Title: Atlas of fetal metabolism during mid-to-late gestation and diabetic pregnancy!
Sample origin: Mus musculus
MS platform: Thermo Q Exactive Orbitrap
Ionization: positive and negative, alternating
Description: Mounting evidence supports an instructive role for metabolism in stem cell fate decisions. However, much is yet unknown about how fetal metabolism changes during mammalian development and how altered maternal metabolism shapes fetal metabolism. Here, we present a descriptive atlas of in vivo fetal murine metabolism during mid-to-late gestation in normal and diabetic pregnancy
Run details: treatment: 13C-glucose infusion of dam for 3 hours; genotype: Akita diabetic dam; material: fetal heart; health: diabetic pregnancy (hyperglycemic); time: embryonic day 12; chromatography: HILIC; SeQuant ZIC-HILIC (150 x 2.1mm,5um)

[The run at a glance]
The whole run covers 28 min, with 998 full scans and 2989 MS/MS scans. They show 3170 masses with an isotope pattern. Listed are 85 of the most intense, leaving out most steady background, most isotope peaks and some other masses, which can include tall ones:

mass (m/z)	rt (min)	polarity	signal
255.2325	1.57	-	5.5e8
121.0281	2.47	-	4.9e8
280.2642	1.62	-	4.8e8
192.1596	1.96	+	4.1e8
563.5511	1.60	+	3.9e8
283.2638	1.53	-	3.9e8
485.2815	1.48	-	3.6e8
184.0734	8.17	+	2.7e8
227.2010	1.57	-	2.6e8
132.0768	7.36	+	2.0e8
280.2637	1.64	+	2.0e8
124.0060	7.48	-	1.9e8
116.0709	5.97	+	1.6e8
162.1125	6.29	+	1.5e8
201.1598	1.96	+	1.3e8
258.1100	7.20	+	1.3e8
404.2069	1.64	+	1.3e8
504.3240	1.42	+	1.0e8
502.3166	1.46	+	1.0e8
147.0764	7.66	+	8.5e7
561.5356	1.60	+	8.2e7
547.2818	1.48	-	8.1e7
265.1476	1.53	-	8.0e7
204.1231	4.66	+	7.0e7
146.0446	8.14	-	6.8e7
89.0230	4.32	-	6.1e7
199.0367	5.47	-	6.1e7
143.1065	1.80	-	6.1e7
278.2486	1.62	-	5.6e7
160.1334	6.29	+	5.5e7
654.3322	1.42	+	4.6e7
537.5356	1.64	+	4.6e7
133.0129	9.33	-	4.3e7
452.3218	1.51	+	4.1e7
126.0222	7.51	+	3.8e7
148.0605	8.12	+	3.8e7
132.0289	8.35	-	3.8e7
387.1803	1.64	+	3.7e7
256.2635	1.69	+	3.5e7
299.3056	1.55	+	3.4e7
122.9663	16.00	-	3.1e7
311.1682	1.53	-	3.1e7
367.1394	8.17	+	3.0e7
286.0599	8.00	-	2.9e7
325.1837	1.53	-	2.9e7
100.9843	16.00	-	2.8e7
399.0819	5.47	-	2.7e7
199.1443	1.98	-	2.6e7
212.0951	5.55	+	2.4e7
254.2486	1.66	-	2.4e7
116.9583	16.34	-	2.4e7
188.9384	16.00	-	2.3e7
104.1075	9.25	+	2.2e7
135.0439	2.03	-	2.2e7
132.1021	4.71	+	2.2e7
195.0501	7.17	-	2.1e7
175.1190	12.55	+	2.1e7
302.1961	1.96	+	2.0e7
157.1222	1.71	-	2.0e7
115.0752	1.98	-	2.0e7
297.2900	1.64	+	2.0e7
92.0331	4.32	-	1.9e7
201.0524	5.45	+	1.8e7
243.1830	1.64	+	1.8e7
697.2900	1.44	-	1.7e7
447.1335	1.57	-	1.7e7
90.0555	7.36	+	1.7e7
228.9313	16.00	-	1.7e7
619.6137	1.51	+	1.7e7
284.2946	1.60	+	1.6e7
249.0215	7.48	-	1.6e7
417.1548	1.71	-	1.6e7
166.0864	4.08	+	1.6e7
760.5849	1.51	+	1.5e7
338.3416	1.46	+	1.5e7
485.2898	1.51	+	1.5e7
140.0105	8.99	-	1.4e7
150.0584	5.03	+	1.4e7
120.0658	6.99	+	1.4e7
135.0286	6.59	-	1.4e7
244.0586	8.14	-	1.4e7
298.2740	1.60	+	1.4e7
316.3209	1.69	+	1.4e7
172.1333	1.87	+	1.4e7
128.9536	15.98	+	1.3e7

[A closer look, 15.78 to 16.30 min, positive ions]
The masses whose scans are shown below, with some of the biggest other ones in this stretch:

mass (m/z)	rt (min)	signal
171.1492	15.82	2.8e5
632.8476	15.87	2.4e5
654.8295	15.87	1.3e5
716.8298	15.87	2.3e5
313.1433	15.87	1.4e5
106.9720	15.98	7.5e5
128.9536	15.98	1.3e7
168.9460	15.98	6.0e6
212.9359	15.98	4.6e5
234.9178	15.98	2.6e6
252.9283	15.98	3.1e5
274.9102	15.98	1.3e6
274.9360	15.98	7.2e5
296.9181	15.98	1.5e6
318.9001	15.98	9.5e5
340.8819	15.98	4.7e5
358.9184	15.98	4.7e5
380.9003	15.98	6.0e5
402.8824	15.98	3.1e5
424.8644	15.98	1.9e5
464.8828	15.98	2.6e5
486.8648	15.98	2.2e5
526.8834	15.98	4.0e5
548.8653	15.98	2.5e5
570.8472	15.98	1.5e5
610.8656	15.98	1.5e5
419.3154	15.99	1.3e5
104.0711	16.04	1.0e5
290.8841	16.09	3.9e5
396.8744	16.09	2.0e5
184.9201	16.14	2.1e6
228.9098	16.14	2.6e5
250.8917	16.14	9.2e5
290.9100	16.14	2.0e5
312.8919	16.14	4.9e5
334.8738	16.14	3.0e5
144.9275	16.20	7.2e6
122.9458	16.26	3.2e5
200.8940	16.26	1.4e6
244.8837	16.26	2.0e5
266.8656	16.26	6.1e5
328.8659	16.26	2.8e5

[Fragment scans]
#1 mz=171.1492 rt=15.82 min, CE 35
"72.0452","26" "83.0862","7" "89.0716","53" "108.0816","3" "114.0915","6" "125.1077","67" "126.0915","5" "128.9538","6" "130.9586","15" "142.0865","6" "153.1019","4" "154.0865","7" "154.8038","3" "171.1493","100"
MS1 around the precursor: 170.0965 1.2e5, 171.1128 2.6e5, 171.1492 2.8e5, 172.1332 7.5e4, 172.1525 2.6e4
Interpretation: Likely formula C9H18N2O ([M+H]+, ion C9H19N2O+). Estimated probability 0.78. The spectrum may be mixed.
Peaks:
  72.0452 C3H6NO+ (C6H13N lost)
  83.0862 C6H11+ (C3H8N2O lost)
  89.0716 C3H9N2O+ (C6H10 lost)
  114.0915 C6H12NO+ (C3H7N lost)
  125.1077 C7H13N2+ (C2H6O lost)
  126.0915 C7H12NO+ (C2H7N lost)
  171.1493 C9H19N2O+ precursor

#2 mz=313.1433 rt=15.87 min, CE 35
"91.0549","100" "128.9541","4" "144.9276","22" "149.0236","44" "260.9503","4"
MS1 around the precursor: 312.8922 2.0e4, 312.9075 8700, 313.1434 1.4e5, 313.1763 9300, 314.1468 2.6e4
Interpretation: Tentatively Benzyl butyl phthalate, CCCCOC(=O)c1ccccc1C(=O)OCc1ccccc1 or a related isomer (C19H20O4, [M+H]+). The call may need more than this one scan. Estimated probability 0.60.
Peaks:
  91.0549 C7H7+
  149.0236 C8H5O3+ (C11H16O lost)

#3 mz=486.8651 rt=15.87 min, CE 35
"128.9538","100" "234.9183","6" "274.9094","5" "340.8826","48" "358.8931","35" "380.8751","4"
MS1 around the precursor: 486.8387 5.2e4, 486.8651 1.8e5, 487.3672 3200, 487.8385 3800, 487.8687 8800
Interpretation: Likely inorganic or metal-containing ion. Estimated probability 0.80.

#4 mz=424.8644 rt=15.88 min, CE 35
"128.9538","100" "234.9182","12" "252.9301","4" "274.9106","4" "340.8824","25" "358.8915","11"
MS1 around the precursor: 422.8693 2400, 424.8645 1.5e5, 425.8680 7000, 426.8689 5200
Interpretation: Likely inorganic or metal-containing ion. Estimated probability 0.80.

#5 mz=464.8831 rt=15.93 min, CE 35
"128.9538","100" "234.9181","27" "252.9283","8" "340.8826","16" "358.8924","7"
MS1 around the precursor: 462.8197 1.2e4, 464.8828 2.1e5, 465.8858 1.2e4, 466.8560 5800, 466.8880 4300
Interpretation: Likely inorganic or metal-containing ion. Estimated probability 0.80.

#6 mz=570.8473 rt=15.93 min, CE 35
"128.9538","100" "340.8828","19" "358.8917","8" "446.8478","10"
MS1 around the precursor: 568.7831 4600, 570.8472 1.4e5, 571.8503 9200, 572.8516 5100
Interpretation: Likely inorganic or metal-containing ion. Estimated probability 0.80.

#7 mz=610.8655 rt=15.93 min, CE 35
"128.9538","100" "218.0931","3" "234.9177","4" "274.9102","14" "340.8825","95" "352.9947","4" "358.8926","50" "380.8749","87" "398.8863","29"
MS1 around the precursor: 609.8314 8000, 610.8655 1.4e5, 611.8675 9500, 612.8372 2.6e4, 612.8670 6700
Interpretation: Likely inorganic or metal-containing ion. Estimated probability 0.80.

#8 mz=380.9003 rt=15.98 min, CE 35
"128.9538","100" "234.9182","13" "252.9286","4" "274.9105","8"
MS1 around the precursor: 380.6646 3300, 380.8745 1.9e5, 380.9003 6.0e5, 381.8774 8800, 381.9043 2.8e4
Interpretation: Likely inorganic or metal-containing ion. Estimated probability 0.80.

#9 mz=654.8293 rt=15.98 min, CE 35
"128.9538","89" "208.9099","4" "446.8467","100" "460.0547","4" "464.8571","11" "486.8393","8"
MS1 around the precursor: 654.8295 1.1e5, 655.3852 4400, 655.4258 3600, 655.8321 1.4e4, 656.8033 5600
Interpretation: Likely inorganic or metal-containing ion. Estimated probability 0.80.

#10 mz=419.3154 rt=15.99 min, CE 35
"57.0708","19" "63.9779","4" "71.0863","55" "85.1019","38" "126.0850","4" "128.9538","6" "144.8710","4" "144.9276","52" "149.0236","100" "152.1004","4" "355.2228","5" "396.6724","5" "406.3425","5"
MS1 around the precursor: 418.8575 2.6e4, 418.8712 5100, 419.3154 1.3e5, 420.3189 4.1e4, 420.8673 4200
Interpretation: Likely formula C26H42O4 ([M+H]+, ion C26H43O4+). Estimated probability 0.95. Class: Benzene and substituted derivatives.
Peaks:
  57.0708 C4H9+
  71.0863 C5H11+
  85.1019 C6H13+
  149.0236 C8H5O3+

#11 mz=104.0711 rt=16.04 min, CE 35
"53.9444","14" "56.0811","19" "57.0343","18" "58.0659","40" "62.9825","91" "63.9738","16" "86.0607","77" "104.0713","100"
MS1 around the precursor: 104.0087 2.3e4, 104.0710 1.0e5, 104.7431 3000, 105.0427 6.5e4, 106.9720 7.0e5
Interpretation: Composition C4H10NO2+; not identified further. This scan alone may not settle the call.

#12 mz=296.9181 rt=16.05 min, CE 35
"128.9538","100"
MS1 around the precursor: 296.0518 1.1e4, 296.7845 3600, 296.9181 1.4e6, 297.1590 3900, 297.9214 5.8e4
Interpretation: Likely inorganic or metal-containing ion. Estimated probability 0.80.

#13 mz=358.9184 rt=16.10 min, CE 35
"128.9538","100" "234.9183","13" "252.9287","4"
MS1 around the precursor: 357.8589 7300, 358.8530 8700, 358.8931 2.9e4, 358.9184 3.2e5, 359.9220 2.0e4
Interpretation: Likely inorganic or metal-containing ion. Estimated probability 0.80.

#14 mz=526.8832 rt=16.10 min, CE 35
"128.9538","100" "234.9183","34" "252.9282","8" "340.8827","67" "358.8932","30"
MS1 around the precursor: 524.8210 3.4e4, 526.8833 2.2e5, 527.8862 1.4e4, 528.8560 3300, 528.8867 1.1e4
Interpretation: Likely inorganic or metal-containing ion. Estimated probability 0.80.

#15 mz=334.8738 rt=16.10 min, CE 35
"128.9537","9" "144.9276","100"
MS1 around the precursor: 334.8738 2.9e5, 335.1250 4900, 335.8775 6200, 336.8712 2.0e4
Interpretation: Likely inorganic or metal-containing ion. Estimated probability 0.80.

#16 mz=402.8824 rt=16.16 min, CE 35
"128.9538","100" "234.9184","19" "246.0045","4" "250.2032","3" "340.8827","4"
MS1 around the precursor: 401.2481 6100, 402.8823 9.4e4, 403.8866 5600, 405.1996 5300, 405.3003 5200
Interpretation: Likely inorganic or metal-containing ion. Estimated probability 0.80.

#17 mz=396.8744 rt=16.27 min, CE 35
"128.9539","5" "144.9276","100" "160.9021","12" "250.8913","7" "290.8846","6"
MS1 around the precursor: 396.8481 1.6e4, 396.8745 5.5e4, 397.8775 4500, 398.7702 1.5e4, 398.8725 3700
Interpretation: Likely inorganic or metal-containing ion. Estimated probability 0.80.

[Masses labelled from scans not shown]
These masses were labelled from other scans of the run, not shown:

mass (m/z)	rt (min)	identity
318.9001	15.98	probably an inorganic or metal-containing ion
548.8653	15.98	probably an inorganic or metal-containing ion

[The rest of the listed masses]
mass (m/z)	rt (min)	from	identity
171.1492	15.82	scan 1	probably C9H18N2O [M+H]+ (the spectrum may be mixed)
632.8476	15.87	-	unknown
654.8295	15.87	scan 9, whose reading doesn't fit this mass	unknown
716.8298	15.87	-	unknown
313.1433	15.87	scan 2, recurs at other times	tentatively Benzyl butyl phthalate or an isomer, C19H20O4 [M+H]+, usually a lab contaminant (perhaps background, or a peak's tail)
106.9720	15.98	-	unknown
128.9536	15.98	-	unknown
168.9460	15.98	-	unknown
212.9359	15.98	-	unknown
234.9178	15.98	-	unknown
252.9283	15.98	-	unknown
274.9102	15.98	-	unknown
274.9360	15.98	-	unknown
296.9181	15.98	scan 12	probably an inorganic or metal-containing ion
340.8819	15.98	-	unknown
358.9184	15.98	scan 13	probably an inorganic or metal-containing ion
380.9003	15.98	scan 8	probably an inorganic or metal-containing ion
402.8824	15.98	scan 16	probably an inorganic or metal-containing ion
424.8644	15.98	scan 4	probably an inorganic or metal-containing ion
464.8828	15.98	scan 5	probably an inorganic or metal-containing ion
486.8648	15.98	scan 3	probably an inorganic or metal-containing ion
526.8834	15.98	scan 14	probably an inorganic or metal-containing ion
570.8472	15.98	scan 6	probably an inorganic or metal-containing ion
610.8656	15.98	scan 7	probably an inorganic or metal-containing ion
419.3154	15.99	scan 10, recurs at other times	probably C26H42O4 [M+H]+ (perhaps background, or a peak's tail)
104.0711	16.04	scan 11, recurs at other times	probably C4H10NO2+ (perhaps background, or a peak's tail)
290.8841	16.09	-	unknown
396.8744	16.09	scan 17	probably an inorganic or metal-containing ion
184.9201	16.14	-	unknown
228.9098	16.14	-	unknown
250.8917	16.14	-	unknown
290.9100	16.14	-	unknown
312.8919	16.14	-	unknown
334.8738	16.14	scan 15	probably an inorganic or metal-containing ion
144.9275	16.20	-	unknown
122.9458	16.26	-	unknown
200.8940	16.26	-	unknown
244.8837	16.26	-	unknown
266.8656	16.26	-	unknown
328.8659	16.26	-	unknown